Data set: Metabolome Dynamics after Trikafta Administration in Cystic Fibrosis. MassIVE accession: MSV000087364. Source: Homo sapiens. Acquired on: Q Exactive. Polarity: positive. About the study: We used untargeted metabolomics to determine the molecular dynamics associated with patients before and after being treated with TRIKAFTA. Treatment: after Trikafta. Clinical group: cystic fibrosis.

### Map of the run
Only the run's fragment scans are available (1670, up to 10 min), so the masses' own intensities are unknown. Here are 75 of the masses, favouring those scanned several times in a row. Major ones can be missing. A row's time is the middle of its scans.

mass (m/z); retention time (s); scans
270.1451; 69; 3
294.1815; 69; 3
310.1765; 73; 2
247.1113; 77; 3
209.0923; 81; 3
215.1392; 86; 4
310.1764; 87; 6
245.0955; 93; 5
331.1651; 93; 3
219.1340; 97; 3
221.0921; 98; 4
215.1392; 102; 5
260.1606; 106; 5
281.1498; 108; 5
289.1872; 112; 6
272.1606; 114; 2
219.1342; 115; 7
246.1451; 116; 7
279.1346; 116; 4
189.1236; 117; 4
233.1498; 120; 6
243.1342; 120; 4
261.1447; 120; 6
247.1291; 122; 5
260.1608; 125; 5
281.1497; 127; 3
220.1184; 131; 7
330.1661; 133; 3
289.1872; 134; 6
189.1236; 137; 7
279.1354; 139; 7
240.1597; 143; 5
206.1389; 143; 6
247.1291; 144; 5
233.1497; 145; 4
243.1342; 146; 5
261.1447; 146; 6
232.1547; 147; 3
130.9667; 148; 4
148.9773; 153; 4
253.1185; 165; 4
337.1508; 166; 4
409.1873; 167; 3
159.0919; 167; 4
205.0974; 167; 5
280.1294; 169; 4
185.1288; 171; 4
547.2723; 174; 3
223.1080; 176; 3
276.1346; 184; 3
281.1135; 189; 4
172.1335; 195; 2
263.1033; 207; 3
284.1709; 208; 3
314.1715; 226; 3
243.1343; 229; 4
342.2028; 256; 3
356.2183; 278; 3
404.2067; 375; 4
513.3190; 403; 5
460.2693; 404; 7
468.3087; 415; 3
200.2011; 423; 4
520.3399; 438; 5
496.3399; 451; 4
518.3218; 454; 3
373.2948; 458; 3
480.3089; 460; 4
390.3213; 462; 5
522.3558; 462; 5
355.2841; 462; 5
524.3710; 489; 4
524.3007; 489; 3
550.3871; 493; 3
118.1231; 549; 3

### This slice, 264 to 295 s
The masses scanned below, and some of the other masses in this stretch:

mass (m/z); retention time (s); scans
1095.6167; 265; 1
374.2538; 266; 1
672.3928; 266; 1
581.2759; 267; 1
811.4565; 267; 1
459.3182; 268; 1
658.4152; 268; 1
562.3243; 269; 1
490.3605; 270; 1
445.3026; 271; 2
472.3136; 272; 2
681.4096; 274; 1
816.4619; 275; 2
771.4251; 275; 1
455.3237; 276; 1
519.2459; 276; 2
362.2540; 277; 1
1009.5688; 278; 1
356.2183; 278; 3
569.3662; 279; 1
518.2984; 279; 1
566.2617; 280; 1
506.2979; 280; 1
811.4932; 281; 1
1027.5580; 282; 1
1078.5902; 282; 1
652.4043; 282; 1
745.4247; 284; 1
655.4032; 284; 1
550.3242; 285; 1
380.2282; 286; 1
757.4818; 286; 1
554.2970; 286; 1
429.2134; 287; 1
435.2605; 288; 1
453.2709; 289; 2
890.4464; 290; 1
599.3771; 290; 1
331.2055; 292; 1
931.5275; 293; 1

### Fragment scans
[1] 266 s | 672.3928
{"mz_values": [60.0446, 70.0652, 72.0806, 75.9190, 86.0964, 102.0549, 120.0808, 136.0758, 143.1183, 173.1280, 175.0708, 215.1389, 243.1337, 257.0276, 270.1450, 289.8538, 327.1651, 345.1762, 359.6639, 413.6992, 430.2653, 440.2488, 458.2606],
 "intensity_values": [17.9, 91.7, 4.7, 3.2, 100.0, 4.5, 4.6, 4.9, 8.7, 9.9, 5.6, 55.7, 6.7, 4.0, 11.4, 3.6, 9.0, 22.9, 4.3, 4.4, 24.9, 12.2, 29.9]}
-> Tentative composition C30H54N7O10+.
Peaks:
m/z 60.0446 C2H6NO+
m/z 70.0652 C4H8N+
m/z 72.0806 C4H10N+
m/z 86.0964 C5H12N+
m/z 102.0549 C4H8NO2+
m/z 120.0808 C8H10N+
m/z 136.0758 C8H10NO+
m/z 143.1183 C7H15N2O+
m/z 173.1280 C8H17N2O2+
m/z 175.0708 C6H11N2O4+
m/z 215.1389 C10H19N2O3+
m/z 243.1337 C11H19N2O4+
m/z 270.1450 C12H20N3O4+
m/z 458.2606 C20H36N5O7+

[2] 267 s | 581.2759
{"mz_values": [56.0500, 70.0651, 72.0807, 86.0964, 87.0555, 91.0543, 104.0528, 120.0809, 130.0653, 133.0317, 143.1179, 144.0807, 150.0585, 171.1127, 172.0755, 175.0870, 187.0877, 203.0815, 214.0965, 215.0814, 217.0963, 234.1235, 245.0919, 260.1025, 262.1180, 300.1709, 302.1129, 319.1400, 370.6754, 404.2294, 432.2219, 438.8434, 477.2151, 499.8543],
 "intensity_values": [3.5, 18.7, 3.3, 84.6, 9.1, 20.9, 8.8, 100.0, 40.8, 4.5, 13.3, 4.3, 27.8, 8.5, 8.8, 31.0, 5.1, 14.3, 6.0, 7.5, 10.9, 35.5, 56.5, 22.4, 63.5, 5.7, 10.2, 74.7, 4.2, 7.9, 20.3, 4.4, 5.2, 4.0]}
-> Tentative composition C26H41N6O7S+.
Peaks:
m/z 70.0651 C4H8N+
m/z 86.0964 C5H12N+
m/z 87.0555 C3H7N2O+
m/z 91.0543 C7H7+
m/z 104.0528 C4H10NS+
m/z 120.0809 C8H10N+
m/z 130.0653 C9H8N+
m/z 133.0317 C5H9O2S+
m/z 143.1179 C7H15N2O+
m/z 144.0807 C10H10N+
m/z 150.0585 C5H12NO2S+
m/z 171.1127 C8H15N2O2+
m/z 172.0755 C11H10NO+
m/z 175.0870 C10H11N2O+
m/z 203.0815 C11H11N2O2+
m/z 217.0963 C12H13N2O2+
m/z 234.1235 C12H16N3O2+
m/z 262.1180 C13H16N3O3+
m/z 404.2294 C20H30N5O4+
m/z 477.2151 C23H33N4O5S+
Possible structures for C26H40N6O7S [M+H]+ (probability):
CCC(C)C(NC(=O)CNC(=O)C(Cc1ccccc1)NC(=O)C(N)CC(N)=O)C(=O)NC(CCSC)C(=O)O (in silico) (0.10)
something else (0.90)

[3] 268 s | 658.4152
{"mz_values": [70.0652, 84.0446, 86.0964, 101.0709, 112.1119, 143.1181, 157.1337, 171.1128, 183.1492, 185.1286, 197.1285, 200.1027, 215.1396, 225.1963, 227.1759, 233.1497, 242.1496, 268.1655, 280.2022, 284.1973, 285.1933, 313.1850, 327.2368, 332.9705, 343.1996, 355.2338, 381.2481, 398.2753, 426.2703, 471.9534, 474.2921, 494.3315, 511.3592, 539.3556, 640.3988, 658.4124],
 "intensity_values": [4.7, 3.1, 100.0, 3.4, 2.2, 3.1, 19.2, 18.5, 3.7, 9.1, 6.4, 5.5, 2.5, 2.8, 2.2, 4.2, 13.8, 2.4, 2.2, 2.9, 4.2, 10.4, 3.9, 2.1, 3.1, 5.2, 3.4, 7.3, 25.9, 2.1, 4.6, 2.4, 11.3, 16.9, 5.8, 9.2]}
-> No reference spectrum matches. Formula: undetermined. Small ions: 171.1128 C8H15N2O2+, 157.1337 C8H17N2O+, 86.0964 C5H12N+. Possible markers: 86.0964 (leucine or isoleucine immonium).

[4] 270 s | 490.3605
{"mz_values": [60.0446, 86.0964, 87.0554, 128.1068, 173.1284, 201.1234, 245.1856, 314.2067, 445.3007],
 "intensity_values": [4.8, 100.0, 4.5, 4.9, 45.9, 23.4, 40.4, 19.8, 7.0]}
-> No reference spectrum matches. Formula candidates: C23H48N5O6+, score 0.16. Small ions: 173.1284 C8H17N2O2+, 86.0964 C5H12N+. Possible markers: 86.0964 (leucine or isoleucine immonium).

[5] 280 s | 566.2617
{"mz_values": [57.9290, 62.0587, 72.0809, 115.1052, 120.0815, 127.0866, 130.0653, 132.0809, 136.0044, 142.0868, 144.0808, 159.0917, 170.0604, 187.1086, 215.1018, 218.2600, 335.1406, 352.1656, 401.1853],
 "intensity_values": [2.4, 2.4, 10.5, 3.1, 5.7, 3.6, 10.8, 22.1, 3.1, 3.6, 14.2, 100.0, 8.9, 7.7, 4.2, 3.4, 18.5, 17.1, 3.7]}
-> Ion C29H36N5O7+, likely [M+H]+ of C29H35N5O7; structure open. Likely class: Polypeptides.
Peaks:
m/z 72.0809 C4H10N+
m/z 120.0815 C8H10N+
m/z 130.0653 C9H8N+
m/z 132.0809 C9H10N+
m/z 144.0808 C10H10N+
m/z 159.0917 C10H11N2+
m/z 170.0604 C11H8NO+
m/z 187.1086 C8H15N2O3+
m/z 215.1018 C9H15N2O4+
m/z 352.1656 C20H22N3O3+
Possible structures for C29H35N5O7 [M+H]+ (probability):
CC(C)C(NC(=O)C(N)CC(=O)O)C(=O)NC(Cc1c[nH]c2ccccc12)C(=O)NC(Cc1ccccc1)C(=O)O (in silico) (0.13)
CC(C)C(N)C(=O)NC(CC(=O)O)C(=O)NC(Cc1c[nH]c2ccccc12)C(=O)NC(Cc1ccccc1)C(=O)O (in silico) (0.05)
something else (0.82)

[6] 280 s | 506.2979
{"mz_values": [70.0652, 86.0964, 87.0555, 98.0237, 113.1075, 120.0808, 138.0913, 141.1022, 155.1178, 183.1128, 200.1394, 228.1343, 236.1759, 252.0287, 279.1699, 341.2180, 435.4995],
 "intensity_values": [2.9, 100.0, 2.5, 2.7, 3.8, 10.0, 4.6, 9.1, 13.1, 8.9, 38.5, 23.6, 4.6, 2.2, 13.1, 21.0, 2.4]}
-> Ion C25H40N5O6+, likely [M+H]+ of C25H39N5O6; structure open.
Peaks:
m/z 86.0964 C5H12N+
m/z 120.0808 C8H10N+
m/z 138.0913 C8H12NO+
m/z 141.1022 C7H13N2O+
m/z 155.1178 C8H15N2O+
m/z 183.1128 C9H15N2O2+
m/z 200.1394 C9H18N3O2+
m/z 228.1343 C10H18N3O3+
m/z 236.1759 C13H22N3O+
m/z 279.1699 C15H23N2O3+
m/z 341.2180 C16H29N4O4+

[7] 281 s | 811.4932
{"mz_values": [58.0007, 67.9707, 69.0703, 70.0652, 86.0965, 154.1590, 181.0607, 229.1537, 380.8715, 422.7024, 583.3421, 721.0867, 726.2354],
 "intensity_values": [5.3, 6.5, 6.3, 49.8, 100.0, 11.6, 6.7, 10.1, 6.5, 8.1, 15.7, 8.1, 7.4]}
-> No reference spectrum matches. Formula: undetermined. Small ions: 154.1590 C10H20N+, 86.0965 C5H12N+, 70.0652 C4H8N+, 69.0703 C5H9+. Possible markers: 86.0965 (leucine or isoleucine immonium), 70.0652 (proline immonium).

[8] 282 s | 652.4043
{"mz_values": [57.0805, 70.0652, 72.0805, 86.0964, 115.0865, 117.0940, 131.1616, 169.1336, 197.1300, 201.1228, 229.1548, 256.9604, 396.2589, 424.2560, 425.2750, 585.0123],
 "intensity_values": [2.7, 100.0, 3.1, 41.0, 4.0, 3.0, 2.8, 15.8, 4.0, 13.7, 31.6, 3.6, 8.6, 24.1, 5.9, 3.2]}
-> Ion C31H54N7O8+, likely [M+H]+ of C31H53N7O8; structure open.
Peaks:
m/z 70.0652 C4H8N+
m/z 86.0964 C5H12N+
m/z 115.0865 C5H11N2O+
m/z 169.1336 C9H17N2O+
m/z 201.1228 C9H17N2O3+
m/z 229.1548 C11H21N2O3+
m/z 396.2589 C18H38NO8+
m/z 424.2560 C20H34N5O5+
m/z 425.2750 C21H37N4O5+

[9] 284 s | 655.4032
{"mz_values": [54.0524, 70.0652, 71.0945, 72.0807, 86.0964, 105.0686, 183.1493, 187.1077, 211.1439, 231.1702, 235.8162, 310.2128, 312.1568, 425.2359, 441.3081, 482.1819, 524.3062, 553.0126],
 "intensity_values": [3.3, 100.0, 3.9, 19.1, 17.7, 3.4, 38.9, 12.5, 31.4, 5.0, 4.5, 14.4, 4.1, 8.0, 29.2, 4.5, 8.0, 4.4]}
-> Ion C31H55N6O9+, likely [M+H]+ of C31H54N6O9; structure open.
Peaks:
m/z 70.0652 C4H8N+
m/z 72.0807 C4H10N+
m/z 86.0964 C5H12N+
m/z 183.1493 C10H19N2O+
m/z 187.1077 C8H15N2O3+
m/z 211.1439 C11H19N2O2+
m/z 231.1702 C11H23N2O3+
m/z 310.2128 C16H28N3O3+
m/z 425.2359 C15H33N6O8+
m/z 441.3081 C22H41N4O5+
m/z 524.3062 C25H42N5O7+

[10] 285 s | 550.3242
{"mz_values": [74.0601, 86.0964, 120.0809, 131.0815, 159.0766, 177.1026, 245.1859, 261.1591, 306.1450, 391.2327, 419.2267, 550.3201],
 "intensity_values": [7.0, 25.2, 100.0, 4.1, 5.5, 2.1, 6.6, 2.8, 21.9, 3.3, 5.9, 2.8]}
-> Ion C27H44N5O7+, likely [M+H]+ of C27H43N5O7; structure open.
Peaks:
m/z 74.0601 C3H8NO+
m/z 86.0964 C5H12N+
m/z 120.0809 C8H10N+
m/z 131.0815 C5H11N2O2+
m/z 159.0766 C6H11N2O3+
m/z 245.1859 C12H25N2O3+
m/z 306.1450 C15H20N3O4+
m/z 550.3201 C27H44N5O7+ precursor

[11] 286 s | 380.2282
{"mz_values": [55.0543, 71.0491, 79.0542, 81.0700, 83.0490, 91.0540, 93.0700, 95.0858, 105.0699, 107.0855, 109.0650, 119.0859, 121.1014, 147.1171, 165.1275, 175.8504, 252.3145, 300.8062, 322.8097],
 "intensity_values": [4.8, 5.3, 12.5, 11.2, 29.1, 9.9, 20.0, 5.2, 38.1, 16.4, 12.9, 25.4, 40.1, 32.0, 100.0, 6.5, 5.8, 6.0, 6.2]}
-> Tentative composition C17H34NO8+.
Peaks:
m/z 55.0543 C4H7+
m/z 71.0491 C4H7O+
m/z 79.0542 C6H7+
m/z 81.0700 C6H9+
m/z 83.0490 C5H7O+
m/z 91.0540 C7H7+
m/z 93.0700 C7H9+
m/z 95.0858 C7H11+
m/z 105.0699 C8H9+
m/z 107.0855 C8H11+
m/z 109.0650 C7H9O+
m/z 119.0859 C9H11+
m/z 121.1014 C9H13+
m/z 147.1171 C11H15+
m/z 165.1275 C11H17O+

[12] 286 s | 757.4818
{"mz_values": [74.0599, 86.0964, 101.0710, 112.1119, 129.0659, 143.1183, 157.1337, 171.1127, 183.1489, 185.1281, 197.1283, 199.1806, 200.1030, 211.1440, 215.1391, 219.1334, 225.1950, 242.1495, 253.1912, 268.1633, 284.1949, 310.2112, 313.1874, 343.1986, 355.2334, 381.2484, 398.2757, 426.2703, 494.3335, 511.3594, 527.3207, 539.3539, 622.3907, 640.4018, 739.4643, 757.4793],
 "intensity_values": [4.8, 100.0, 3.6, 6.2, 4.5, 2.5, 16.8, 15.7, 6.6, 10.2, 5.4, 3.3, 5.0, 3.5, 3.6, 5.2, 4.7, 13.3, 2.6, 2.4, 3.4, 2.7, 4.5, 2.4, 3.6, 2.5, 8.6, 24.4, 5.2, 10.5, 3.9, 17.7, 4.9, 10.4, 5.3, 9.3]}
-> Ion C35H65N8O10+, likely [M+H]+ of C35H64N8O10; structure open.
Peaks:
m/z 74.0599 C3H8NO+
m/z 86.0964 C5H12N+
m/z 112.1119 C7H14N+
m/z 129.0659 C5H9N2O2+
m/z 157.1337 C8H17N2O+
m/z 171.1127 C8H15N2O2+
m/z 183.1489 C10H19N2O+
m/z 185.1281 C9H17N2O2+
m/z 197.1283 C10H17N2O2+
m/z 200.1030 C8H14N3O3+
m/z 219.1334 C9H19N2O4+
m/z 242.1495 C11H20N3O3+
m/z 622.3907 C30H52N7O7+
m/z 640.4018 C30H54N7O8+
m/z 757.4793 C35H65N8O10+ precursor

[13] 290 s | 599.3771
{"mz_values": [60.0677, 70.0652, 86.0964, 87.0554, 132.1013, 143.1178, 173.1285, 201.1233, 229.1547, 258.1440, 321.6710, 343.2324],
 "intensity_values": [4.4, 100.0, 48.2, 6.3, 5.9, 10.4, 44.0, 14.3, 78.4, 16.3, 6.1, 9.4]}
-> Ion C28H51N6O8+, likely [M+H]+ of C28H50N6O8; structure open. Likely class: Polypeptides.
Peaks:
m/z 70.0652 C4H8N+
m/z 86.0964 C5H12N+
m/z 87.0554 C3H7N2O+
m/z 132.1013 C6H14NO2+
m/z 143.1178 C7H15N2O+
m/z 173.1285 C8H17N2O2+
m/z 201.1233 C9H17N2O3+
m/z 229.1547 C11H21N2O3+
m/z 258.1440 C11H20N3O4+

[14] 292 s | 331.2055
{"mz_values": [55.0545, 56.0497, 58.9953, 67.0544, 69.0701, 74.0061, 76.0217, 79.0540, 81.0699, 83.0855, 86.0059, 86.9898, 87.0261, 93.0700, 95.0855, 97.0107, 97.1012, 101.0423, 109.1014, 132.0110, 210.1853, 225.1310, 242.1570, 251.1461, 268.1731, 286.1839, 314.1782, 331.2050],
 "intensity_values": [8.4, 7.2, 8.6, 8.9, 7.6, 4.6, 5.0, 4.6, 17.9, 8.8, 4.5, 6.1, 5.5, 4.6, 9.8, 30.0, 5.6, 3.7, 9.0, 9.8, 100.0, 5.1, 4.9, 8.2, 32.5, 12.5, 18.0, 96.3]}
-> Ion C16H31N2O3S+, likely [M+H]+ of C16H30N2O3S; structure open.
Peaks:
m/z 55.0545 C4H7+
m/z 56.0497 C3H6N+
m/z 58.9953 C2H3S+
m/z 67.0544 C5H7+
m/z 69.0701 C5H9+
m/z 74.0061 C2H4NS+
m/z 76.0217 C2H6NS+
m/z 79.0540 C6H7+
m/z 81.0699 C6H9+
m/z 83.0855 C6H11+
m/z 86.0059 C3H4NS+
m/z 86.9898 C3H3OS+
m/z 87.0261 C4H7S+
m/z 93.0700 C7H9+
m/z 95.0855 C7H11+
m/z 97.0107 C5H5S+
m/z 97.1012 C7H13+
m/z 109.1014 C8H13+
m/z 132.0110 C4H6NO2S+
m/z 210.1853 C13H24NO+
m/z 225.1310 C13H21OS+
m/z 242.1570 C13H24NOS+ (loss of C3H7NO2)
m/z 251.1461 C15H23OS+
m/z 268.1731 C15H26NOS+ (loss of CH5NO2)
m/z 286.1839 C15H28NO2S+ (loss of CH3NO)
m/z 314.1782 C16H28NO3S+ (loss of NH3)
m/z 331.2050 C16H31N2O3S+ precursor

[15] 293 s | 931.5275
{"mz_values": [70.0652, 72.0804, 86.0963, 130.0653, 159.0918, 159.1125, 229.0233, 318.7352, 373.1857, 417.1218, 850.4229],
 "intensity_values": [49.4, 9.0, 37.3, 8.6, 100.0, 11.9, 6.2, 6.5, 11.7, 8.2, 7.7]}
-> Ion C44H71N10O12+, likely [M+H]+ of C44H70N10O12; structure open. Likely class: Polypeptides.
Peaks:
m/z 70.0652 C4H8N+
m/z 72.0804 C4H10N+
m/z 86.0963 C5H12N+
m/z 130.0653 C9H8N+
m/z 159.0918 C10H11N2+
m/z 159.1125 C7H15N2O2+

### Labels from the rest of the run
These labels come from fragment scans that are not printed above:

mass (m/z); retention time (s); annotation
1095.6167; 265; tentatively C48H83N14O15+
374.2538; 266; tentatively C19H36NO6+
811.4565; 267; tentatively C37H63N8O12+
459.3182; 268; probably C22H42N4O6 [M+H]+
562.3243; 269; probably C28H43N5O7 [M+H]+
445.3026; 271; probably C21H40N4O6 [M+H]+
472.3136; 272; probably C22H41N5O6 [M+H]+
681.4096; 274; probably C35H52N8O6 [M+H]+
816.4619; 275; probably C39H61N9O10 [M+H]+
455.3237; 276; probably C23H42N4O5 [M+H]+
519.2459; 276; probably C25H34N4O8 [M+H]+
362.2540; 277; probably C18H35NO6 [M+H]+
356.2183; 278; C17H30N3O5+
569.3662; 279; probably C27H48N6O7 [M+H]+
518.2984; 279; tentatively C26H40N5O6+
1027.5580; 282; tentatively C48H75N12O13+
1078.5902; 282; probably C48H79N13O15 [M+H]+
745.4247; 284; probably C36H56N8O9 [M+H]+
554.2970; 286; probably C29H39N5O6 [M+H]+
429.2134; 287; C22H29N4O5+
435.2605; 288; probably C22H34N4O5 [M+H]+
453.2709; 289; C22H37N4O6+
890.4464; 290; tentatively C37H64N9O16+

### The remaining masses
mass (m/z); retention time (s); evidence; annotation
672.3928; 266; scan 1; tentatively C30H54N7O10+
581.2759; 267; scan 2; tentatively C26H41N6O7S+
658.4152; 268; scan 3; unlabelled
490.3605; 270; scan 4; unlabelled
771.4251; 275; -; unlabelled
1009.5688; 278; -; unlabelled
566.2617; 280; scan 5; probably C29H35N5O7 [M+H]+
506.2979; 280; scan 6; probably C25H39N5O6 [M+H]+
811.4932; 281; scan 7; unlabelled
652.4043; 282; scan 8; probably C31H53N7O8 [M+H]+
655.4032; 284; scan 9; probably C31H54N6O9 [M+H]+
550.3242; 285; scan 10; probably C27H43N5O7 [M+H]+
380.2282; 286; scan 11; tentatively C17H34NO8+
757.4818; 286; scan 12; probably C35H64N8O10 [M+H]+
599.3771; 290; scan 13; probably C28H50N6O8 [M+H]+
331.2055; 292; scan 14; probably C16H30N2O3S [M+H]+
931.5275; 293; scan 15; probably C44H70N10O12 [M+H]+